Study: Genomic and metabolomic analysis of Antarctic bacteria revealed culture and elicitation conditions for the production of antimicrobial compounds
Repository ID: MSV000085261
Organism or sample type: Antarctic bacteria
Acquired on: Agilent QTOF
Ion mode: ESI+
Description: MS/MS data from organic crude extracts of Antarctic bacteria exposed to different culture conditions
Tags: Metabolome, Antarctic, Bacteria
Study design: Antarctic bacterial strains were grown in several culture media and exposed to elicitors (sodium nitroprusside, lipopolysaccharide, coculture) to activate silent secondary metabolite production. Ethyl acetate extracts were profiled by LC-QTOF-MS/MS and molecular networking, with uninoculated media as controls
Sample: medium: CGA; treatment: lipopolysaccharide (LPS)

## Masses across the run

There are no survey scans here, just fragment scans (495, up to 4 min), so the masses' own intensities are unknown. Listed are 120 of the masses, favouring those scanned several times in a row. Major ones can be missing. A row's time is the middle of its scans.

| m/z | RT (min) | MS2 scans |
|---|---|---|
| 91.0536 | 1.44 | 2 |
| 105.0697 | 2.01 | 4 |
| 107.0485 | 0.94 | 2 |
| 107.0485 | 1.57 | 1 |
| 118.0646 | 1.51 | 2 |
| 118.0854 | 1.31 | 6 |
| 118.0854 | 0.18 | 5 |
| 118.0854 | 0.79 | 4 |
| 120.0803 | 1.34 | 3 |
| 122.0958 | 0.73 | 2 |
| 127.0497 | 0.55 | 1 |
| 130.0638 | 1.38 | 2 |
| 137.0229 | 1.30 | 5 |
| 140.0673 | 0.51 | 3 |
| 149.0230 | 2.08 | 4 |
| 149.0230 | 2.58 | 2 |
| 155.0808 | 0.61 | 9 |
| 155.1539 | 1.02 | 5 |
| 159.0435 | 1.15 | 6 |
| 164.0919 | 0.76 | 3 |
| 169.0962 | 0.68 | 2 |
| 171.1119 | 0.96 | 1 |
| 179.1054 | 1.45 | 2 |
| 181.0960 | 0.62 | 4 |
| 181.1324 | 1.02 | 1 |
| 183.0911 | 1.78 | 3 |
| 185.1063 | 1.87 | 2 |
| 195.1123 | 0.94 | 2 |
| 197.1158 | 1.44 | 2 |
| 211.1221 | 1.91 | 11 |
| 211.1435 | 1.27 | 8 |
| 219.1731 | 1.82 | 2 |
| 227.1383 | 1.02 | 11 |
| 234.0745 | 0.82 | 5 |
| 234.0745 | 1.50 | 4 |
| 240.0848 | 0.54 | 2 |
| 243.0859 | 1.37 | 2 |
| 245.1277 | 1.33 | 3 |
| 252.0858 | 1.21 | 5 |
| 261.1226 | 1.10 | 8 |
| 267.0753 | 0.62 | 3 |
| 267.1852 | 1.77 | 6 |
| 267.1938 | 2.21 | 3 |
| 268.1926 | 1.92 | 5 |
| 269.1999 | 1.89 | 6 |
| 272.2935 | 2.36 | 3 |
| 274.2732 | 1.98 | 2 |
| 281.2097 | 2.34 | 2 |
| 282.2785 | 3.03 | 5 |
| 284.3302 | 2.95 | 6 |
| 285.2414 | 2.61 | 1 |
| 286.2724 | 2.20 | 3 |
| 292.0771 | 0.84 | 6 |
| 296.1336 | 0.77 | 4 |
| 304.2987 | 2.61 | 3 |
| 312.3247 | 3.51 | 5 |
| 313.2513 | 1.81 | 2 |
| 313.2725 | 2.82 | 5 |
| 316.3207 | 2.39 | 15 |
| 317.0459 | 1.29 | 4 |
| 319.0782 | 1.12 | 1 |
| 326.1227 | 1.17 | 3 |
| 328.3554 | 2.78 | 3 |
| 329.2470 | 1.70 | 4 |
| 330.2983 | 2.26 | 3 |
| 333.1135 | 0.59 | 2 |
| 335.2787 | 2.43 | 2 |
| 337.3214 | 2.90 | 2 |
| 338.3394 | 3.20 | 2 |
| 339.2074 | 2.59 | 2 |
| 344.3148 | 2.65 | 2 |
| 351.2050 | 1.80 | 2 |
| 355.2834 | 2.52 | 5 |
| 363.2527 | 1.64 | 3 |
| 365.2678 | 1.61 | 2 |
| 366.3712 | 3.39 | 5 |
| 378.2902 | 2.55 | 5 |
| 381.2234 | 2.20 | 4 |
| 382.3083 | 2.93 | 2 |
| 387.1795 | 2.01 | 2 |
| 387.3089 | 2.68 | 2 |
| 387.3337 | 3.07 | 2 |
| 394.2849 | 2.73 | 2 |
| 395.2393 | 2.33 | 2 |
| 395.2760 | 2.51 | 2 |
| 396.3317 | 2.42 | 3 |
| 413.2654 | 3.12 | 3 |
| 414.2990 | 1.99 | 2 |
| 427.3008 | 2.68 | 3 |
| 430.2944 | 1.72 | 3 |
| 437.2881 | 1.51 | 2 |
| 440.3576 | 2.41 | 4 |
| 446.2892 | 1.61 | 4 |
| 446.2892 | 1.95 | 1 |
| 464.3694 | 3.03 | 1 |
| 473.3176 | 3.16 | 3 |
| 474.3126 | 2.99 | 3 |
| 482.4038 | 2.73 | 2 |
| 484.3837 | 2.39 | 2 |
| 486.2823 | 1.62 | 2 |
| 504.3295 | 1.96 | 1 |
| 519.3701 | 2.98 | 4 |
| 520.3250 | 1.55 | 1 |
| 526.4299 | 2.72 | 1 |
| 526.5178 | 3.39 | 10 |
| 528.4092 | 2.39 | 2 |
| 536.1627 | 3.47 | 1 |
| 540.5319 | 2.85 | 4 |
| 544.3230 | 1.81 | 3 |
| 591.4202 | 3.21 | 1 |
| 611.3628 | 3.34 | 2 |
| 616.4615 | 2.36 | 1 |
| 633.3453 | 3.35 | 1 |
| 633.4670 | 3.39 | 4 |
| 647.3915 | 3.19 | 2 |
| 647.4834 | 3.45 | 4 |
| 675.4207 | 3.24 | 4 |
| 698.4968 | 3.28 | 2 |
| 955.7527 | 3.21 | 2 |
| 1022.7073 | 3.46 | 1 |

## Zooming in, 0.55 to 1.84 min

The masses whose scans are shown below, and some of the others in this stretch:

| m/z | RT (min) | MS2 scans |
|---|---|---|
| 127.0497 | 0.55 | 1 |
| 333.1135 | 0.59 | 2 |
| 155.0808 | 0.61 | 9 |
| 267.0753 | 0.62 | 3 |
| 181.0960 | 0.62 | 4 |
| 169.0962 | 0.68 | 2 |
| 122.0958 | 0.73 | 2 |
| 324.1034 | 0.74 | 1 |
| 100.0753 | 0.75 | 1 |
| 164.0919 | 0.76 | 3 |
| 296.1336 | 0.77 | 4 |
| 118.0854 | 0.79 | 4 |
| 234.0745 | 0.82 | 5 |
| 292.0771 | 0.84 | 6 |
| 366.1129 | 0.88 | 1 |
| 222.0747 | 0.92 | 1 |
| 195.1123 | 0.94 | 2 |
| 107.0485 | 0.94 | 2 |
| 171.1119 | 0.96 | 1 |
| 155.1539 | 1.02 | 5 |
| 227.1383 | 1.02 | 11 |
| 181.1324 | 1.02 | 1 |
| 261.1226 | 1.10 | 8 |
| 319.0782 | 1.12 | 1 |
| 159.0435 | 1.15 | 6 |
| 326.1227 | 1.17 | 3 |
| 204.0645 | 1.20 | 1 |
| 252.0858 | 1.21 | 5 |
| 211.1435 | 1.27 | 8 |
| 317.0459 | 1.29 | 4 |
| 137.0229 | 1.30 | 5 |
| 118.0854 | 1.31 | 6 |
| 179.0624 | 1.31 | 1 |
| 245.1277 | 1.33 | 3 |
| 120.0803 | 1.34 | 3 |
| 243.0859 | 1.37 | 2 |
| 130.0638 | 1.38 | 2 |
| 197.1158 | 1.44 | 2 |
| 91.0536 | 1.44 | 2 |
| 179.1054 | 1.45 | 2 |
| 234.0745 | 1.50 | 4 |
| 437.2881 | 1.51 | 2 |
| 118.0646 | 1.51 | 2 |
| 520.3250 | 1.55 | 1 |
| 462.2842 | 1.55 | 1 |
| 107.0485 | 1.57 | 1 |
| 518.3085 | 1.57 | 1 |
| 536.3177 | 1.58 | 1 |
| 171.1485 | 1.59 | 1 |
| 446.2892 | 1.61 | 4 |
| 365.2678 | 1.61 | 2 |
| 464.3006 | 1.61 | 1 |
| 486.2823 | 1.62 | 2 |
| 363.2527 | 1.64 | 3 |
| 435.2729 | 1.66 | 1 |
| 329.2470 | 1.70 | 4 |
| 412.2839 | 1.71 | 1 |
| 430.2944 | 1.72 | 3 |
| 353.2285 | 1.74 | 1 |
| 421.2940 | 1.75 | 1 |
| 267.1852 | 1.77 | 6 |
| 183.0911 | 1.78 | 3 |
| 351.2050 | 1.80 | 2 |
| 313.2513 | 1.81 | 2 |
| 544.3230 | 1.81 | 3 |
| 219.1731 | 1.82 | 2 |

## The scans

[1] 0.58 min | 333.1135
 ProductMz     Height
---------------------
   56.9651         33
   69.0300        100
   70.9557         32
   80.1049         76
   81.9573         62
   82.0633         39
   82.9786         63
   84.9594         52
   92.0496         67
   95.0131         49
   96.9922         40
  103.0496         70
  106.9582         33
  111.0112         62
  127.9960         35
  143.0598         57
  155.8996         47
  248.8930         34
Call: Low-mass fragments fit 95.0131 C5H3O2+, 92.0496 C6H6N+.

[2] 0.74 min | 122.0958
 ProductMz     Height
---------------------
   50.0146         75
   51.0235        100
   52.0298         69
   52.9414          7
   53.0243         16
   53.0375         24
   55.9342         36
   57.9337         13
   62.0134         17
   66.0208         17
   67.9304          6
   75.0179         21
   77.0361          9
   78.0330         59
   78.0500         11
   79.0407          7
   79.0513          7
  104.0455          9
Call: C8H12N+; most likely C8H11N as [M+H]+. No structure assigned.
Candidates for C8H11N [M+H]+, with the chance of each: 11% N,N-Dimethylaniline, CN(C)c1ccccc1; 5% 8-methyl-8-azabicyclo[3.2.1]octa-2,6-diene, CN1C2C=CCC1C=C2; 3% 2,4-Dimethylaniline, Cc1ccc(N)c(C)c1; 81% not listed
Peaks: 51.0235 = C4H3+; 53.0375 = C4H5+; 78.0330 = C5H4N+

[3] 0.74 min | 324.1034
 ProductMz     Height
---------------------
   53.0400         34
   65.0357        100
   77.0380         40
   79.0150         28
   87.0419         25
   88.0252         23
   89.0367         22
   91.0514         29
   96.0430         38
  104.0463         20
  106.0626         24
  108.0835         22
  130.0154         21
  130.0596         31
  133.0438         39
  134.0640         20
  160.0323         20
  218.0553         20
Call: Low-mass fragments fit 53.0400 C4H5+.

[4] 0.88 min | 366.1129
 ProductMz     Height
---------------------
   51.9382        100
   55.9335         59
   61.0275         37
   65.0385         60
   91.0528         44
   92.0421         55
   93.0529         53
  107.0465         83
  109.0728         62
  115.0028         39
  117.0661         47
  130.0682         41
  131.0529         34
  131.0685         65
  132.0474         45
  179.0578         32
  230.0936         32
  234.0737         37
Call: Neutral losses: C5H8O4 to 234.0737. Low-mass fragments fit 115.0028 C4H3O4+, 93.0529 C3H9O3+, 65.0385 C5H5+, 61.0275 C2H5O2+.

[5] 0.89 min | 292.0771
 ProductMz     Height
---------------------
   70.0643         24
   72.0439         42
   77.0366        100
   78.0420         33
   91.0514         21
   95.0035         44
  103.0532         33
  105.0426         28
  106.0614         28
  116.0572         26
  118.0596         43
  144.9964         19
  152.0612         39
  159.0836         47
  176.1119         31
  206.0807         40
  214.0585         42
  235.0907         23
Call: Low-mass fragments fit 72.0439 C3H6NO+, 70.0643 C4H8N+.

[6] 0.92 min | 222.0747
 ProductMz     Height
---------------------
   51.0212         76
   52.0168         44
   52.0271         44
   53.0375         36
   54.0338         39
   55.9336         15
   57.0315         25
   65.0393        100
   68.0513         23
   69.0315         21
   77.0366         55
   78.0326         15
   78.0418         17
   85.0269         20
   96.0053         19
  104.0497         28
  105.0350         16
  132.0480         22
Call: Low-mass fragments fit 104.0497 C7H6N+, 65.0393 C5H5+, 54.0338 C3H4N+, 52.0168 C3H2N+.

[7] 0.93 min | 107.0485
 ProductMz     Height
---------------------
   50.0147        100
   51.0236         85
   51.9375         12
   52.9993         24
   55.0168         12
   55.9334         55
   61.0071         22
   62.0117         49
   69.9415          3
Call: Ion formula C7H7O+; adduct and structure open.
Peaks: 51.0236 = C4H3+; 55.0168 = C3H3O+

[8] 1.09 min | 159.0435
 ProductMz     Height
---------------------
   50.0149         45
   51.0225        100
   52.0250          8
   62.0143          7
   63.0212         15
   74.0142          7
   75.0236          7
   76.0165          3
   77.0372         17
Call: Ion formula C10H7O2+; adduct and structure open.
Peaks: 51.0225 = C4H3+; 63.0212 = C5H3+; 77.0372 = C6H5+

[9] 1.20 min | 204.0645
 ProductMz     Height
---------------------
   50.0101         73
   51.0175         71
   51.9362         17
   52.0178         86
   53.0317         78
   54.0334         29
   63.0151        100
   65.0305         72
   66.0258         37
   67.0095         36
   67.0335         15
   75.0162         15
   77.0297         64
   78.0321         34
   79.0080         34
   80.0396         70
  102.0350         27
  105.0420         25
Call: Tentative composition C11H10NO3+. A better scan would help confirm this. Some main peaks are unassigned, so the spectrum may be mixed.

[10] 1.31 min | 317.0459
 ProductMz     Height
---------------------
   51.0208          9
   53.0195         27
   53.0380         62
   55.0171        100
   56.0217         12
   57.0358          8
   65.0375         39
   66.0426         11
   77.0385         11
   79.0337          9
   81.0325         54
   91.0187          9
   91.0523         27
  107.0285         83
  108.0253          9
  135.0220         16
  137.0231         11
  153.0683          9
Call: Low-mass fragments fit 77.0385 C6H5+, 55.0171 C3H3O+.

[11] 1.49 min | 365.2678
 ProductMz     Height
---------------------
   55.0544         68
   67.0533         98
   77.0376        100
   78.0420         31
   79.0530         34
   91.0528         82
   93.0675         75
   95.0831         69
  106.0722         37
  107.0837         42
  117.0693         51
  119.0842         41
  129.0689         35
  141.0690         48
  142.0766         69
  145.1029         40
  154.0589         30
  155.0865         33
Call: C22H37O4+; most likely C22H36O4 as [M+H]+. No structure assigned.
Peaks: 55.0544 = C4H7+; 67.0533 = C5H7+; 77.0376 = C6H5+; 79.0530 = C6H7+; 91.0528 = C7H7+; 107.0837 = C8H11+; 117.0693 = C9H9+; 119.0842 = C9H11+; 129.0689 = C10H9+; 141.0690 = C11H9+; 155.0865 = C12H11+

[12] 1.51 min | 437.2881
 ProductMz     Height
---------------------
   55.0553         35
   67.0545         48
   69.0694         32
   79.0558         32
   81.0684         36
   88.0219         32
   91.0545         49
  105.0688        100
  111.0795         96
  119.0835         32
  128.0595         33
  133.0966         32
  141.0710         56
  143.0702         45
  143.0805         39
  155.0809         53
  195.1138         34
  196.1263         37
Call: Ion formula C25H41O6+; adduct and structure open.
Peaks: 55.0553 = C4H7+; 67.0545 = C5H7+; 69.0694 = C5H9+; 81.0684 = C6H9+; 91.0545 = C7H7+; 105.0688 = C8H9+; 111.0795 = C7H11O+; 141.0710 = C11H9+; 143.0702 = C7H11O3+

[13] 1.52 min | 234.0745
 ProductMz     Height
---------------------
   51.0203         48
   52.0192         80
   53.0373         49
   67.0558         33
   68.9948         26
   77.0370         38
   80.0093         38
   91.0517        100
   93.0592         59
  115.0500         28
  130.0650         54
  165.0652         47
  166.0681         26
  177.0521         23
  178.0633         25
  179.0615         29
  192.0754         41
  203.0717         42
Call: Low-mass fragments fit 130.0650 C9H8N+, 52.0192 C3H2N+.

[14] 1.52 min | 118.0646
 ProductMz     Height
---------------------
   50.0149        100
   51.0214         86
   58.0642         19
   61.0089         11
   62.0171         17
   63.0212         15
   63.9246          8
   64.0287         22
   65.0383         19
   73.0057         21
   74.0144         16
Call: Ion formula C8H8N+; adduct and structure open.
Peaks: 51.0214 = C4H3+; 63.0212 = C5H3+; 65.0383 = C5H5+

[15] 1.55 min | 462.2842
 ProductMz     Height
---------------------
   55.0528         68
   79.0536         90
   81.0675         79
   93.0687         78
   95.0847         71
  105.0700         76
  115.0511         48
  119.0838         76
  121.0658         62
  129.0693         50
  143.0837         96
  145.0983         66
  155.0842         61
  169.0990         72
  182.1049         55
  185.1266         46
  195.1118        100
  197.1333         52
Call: Tentative composition C26H40NO6+.
Peaks: 55.0528 = C4H7+; 79.0536 = C6H7+; 93.0687 = C7H9+; 95.0847 = C7H11+; 105.0700 = C8H9+; 119.0838 = C9H11+; 121.0658 = C8H9O+; 129.0693 = C10H9+; 143.0837 = C11H11+; 155.0842 = C12H11+; 169.0990 = C13H13+; 197.1333 = C15H17+

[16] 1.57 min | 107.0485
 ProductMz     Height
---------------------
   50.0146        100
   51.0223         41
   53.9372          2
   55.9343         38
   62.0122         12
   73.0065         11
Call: Ion formula C7H7O+; adduct and structure open.
Peaks: 51.0223 = C4H3+

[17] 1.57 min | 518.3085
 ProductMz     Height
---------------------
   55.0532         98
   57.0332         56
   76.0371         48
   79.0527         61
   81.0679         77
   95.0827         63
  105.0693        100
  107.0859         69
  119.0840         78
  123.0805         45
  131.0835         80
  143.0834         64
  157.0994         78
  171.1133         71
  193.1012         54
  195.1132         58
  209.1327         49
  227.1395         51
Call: Tentative composition C29H44NO7+. Another ion of the same compound would help confirm this.
Peaks: 55.0532 = C4H7+; 57.0332 = C3H5O+; 79.0527 = C6H7+; 105.0693 = C8H9+; 107.0859 = C8H11+; 119.0840 = C9H11+; 123.0805 = C8H11O+; 131.0835 = C10H11+; 157.0994 = C12H13+; 193.1012 = C15H13+; 209.1327 = C16H17+

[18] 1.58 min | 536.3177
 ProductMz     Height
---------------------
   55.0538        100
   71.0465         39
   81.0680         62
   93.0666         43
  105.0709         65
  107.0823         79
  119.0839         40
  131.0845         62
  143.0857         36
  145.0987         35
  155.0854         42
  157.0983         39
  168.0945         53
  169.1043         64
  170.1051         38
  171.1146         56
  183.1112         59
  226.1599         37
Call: Tentative composition C29H46NO8+.
Peaks: 55.0538 = C4H7+; 81.0680 = C6H9+; 105.0709 = C8H9+; 119.0839 = C9H11+; 131.0845 = C10H11+; 143.0857 = C11H11+; 155.0854 = C12H11+; 171.1146 = C13H15+; 226.1599 = C16H20N+

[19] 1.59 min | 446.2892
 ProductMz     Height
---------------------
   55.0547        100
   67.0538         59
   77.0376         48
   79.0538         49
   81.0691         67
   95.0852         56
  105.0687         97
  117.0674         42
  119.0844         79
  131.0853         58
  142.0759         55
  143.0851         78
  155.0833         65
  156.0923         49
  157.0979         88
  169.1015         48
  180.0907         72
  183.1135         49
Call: Tentative composition C26H40NO5+. A better scan would help confirm this.
Peaks: 55.0547 = C4H7+; 67.0538 = C5H7+; 77.0376 = C6H5+; 79.0538 = C6H7+; 81.0691 = C6H9+; 95.0852 = C7H11+; 105.0687 = C8H9+; 119.0844 = C9H11+; 131.0853 = C10H11+; 143.0851 = C11H11+; 169.1015 = C13H13+

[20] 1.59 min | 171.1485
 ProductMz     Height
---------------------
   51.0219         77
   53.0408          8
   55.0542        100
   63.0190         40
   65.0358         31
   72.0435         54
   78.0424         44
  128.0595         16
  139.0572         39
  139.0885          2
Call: C9H19N2O+; most likely C9H18N2O as [M+H]+. No structure assigned. A better scan would help confirm this.
Candidates for C9H18N2O [M+H]+, with the chance of each: 6% O=NN1CCCCCCCCC1 (in silico); 4% 1-Cyclohexyl-3-ethylurea, CCNC(=O)NC1CCCCC1; 4% 3-Cyclohexyl-1,1-dimethylurea, CN(C)C(=O)NC1CCCCC1; 86% not listed
Peaks: 51.0219 = C4H3+; 55.0542 = C4H7+; 72.0435 = C3H6NO+

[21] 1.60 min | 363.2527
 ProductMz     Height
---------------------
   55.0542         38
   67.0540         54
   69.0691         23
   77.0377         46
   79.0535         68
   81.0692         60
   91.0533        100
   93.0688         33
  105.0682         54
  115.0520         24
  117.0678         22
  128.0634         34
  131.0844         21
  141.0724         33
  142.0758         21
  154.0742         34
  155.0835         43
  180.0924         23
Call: C22H35O4+; most likely C22H34O4 as [M+H]+. No structure assigned.
Peaks: 55.0542 = C4H7+; 67.0540 = C5H7+; 69.0691 = C5H9+; 77.0377 = C6H5+; 79.0535 = C6H7+; 81.0692 = C6H9+; 91.0533 = C7H7+; 93.0688 = C7H9+; 105.0682 = C8H9+; 131.0844 = C10H11+; 155.0835 = C12H11+

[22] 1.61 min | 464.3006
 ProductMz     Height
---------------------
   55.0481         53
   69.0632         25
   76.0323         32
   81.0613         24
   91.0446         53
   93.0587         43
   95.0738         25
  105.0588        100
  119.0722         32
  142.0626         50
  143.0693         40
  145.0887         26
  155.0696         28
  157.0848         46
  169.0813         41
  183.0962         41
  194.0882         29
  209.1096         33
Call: Tentative composition C26H42NO6+. Another ion of the same compound would help confirm this. Some main peaks are unassigned, so the spectrum may be mixed.

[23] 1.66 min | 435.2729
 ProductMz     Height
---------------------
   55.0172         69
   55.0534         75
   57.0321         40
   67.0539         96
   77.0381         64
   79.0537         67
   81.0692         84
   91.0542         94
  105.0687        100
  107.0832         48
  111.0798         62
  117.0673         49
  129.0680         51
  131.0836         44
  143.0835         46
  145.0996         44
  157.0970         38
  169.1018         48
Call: Low-mass fragments fit 91.0542 C7H7+, 57.0321 C3H5O+, 55.0534 C4H7+, 55.0172 C3H3O+.

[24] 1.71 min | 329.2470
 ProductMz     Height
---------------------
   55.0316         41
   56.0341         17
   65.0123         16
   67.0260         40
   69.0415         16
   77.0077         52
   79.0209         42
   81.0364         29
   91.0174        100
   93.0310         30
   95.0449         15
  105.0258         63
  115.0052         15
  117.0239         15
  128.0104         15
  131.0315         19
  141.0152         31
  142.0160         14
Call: Ion formula C22H33O2+; adduct and structure open. A better scan would help confirm this. Some main peaks are unassigned, so the spectrum may be mixed.

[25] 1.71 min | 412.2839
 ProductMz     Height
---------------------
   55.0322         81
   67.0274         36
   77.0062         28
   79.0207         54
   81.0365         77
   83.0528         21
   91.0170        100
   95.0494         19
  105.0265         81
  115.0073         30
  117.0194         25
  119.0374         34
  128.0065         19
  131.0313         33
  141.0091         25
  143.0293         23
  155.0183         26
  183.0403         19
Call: Tentative composition C26H38NO3+. Another ion of the same compound would help confirm this. Some main peaks are unassigned, so the spectrum may be mixed.

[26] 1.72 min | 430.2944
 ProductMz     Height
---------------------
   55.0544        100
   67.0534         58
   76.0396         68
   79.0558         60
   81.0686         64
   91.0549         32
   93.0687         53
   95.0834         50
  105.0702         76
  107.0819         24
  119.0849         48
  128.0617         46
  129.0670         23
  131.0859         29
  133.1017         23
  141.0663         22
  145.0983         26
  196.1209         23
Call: Tentative composition C26H40NO4+.
Peaks: 55.0544 = C4H7+; 67.0534 = C5H7+; 76.0396 = C2H6NO2+; 81.0686 = C6H9+; 91.0549 = C7H7+; 93.0687 = C7H9+; 105.0702 = C8H9+; 119.0849 = C9H11+; 131.0859 = C10H11+; 133.1017 = C10H13+

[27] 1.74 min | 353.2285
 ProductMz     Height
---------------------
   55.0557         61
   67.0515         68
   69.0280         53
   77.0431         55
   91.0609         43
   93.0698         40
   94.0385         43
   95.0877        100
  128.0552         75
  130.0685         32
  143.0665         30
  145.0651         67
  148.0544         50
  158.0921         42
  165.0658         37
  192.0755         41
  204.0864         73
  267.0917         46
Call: Tentative composition C20H33O5+. A better scan would help confirm this. Some main peaks are unassigned, so the spectrum may be mixed.

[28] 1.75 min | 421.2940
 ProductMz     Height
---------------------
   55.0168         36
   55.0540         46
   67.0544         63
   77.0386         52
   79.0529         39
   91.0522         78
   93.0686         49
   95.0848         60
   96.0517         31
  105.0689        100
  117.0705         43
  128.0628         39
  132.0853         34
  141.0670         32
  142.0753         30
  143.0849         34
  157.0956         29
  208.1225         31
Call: Tentative composition C25H41O5+.
Peaks: 55.0168 = C3H3O+; 55.0540 = C4H7+; 67.0544 = C5H7+; 77.0386 = C6H5+; 79.0529 = C6H7+; 93.0686 = C7H9+; 95.0848 = C7H11+; 105.0689 = C8H9+; 117.0705 = C9H9+; 143.0849 = C11H11+

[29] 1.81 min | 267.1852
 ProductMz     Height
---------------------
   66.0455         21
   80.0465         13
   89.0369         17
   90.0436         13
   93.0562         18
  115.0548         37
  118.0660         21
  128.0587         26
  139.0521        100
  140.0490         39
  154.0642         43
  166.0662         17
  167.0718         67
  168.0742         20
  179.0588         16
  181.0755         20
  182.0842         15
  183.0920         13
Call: Probably not a sample metabolite as such: calcium adduct ion, CaC14H29NO+.

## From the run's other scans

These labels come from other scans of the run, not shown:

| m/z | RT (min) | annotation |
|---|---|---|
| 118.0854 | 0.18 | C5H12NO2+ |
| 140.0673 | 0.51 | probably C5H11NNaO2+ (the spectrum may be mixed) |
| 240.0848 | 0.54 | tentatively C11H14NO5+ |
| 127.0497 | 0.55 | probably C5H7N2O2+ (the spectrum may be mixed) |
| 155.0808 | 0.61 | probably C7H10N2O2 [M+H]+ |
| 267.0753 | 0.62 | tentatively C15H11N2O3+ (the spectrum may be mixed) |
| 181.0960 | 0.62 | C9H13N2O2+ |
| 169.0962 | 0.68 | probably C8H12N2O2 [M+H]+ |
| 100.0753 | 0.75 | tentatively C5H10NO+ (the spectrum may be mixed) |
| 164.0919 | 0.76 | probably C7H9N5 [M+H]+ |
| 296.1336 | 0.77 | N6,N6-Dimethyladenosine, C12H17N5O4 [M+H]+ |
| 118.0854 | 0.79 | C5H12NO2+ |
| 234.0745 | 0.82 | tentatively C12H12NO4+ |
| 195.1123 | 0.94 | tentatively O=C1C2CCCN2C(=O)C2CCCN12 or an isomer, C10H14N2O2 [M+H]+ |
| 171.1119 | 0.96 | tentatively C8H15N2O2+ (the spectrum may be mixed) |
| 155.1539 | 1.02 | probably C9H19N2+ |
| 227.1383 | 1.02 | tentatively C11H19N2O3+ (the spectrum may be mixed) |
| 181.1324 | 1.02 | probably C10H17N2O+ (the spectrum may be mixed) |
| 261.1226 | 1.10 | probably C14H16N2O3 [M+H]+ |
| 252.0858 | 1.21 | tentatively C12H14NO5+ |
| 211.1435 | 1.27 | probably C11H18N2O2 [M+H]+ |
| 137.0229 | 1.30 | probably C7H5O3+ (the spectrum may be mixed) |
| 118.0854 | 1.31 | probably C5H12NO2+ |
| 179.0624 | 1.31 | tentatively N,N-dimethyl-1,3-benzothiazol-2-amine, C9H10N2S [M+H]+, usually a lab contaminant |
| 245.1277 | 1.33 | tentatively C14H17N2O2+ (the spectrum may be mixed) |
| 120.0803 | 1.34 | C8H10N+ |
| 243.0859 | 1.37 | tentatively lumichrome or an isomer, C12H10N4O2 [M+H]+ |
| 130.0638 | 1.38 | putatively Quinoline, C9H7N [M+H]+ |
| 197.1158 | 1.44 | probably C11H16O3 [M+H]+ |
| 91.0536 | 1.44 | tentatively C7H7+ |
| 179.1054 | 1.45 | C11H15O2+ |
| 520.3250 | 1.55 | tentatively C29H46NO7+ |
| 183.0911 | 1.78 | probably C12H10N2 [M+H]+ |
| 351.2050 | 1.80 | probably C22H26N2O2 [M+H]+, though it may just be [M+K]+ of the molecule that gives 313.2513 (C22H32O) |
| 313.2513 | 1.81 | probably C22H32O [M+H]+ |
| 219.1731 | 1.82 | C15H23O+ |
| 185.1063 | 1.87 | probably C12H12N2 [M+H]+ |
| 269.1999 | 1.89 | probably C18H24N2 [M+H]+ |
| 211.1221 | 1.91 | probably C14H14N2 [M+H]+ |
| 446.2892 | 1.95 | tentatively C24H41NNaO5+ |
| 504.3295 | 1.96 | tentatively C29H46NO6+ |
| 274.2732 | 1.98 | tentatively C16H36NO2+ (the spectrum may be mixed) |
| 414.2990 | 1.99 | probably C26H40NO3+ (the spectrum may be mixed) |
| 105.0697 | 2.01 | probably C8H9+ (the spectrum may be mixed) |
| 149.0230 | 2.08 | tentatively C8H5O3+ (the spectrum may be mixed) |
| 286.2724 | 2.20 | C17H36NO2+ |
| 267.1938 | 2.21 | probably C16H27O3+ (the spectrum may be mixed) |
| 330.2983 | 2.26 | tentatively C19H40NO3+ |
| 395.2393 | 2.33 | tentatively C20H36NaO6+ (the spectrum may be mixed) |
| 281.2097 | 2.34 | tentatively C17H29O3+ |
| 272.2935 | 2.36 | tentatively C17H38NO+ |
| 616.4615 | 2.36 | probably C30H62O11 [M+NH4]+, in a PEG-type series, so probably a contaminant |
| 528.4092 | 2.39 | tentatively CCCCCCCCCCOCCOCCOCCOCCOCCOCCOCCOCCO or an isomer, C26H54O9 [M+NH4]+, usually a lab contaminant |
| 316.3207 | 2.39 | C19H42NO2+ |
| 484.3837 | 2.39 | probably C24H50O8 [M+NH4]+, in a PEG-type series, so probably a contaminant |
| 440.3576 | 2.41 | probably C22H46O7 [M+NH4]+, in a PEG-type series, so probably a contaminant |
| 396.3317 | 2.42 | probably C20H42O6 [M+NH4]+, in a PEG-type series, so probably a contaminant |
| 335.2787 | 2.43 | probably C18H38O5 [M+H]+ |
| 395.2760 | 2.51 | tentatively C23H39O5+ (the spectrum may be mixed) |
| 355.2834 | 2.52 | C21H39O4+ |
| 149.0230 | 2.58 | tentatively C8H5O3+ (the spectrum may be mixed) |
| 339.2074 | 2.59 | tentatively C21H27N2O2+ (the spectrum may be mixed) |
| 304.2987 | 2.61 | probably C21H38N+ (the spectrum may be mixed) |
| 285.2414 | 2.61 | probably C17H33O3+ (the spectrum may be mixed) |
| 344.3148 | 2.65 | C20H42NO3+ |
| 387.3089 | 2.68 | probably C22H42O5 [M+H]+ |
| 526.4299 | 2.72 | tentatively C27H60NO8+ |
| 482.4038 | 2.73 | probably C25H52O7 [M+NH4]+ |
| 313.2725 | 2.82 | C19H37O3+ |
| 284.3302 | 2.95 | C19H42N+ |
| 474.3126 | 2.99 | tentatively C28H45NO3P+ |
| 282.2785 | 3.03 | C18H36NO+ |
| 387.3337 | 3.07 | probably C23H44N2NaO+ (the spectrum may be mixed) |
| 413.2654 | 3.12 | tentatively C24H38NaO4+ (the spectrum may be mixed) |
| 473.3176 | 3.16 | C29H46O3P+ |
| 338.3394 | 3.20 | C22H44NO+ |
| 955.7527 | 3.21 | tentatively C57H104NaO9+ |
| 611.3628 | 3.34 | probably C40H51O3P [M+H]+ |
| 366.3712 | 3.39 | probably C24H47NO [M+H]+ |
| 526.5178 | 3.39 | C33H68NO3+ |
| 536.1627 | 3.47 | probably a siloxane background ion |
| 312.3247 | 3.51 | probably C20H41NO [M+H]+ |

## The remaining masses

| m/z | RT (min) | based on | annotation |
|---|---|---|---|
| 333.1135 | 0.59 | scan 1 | no label |
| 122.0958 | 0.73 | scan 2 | probably C8H11N [M+H]+ |
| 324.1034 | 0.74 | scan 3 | no label |
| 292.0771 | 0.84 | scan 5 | no label |
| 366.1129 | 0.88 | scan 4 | no label |
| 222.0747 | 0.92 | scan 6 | no label |
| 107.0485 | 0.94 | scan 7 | C7H7O+ |
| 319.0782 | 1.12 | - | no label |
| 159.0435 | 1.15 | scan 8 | C10H7O2+ |
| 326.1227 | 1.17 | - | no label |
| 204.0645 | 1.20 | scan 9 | tentatively C11H10NO3+ (the spectrum may be mixed) |
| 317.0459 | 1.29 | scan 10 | no label |
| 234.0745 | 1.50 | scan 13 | no label |
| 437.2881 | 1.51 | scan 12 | C25H41O6+ |
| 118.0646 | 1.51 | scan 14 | C8H8N+ |
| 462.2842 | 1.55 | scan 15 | tentatively C26H40NO6+ |
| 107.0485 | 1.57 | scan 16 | C7H7O+ |
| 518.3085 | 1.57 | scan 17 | tentatively C29H44NO7+ |
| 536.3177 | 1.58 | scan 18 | tentatively C29H46NO8+ |
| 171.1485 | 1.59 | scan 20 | probably C9H18N2O [M+H]+ |
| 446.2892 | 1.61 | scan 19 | tentatively C26H40NO5+ |
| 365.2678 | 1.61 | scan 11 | probably C22H36O4 [M+H]+ |
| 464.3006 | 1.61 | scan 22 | tentatively C26H42NO6+ (the spectrum may be mixed) |
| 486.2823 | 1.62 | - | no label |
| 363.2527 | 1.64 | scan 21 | probably C22H34O4 [M+H]+ |
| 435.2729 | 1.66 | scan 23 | no label |
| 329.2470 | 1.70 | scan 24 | probably C22H33O2+ (the spectrum may be mixed) |
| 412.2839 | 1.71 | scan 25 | tentatively C26H38NO3+ (the spectrum may be mixed) |
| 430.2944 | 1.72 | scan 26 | tentatively C26H40NO4+ |
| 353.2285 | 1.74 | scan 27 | tentatively C20H33O5+ (the spectrum may be mixed) |
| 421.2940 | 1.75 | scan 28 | tentatively C25H41O5+ |
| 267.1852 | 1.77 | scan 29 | probably a calcium adduct ion |
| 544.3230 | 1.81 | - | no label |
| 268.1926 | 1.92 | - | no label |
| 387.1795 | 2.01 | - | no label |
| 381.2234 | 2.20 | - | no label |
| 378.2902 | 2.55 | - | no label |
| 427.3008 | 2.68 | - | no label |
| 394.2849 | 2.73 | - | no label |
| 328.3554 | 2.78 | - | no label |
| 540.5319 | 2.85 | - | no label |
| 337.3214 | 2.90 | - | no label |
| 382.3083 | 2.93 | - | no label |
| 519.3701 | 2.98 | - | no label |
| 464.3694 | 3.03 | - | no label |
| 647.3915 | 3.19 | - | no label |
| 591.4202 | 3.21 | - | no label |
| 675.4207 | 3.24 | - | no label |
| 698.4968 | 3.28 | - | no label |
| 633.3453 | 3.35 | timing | probably [M+Na]+ of the molecule that gives 611.3628 (C40H51O3P) |
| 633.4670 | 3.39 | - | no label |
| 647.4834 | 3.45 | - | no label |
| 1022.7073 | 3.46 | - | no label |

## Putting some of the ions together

- At 3.34 min, 2 masses probably come from one molecule, C40H51O3P: 611.3628 [M+H]+ and 633.3453 [M+Na]+.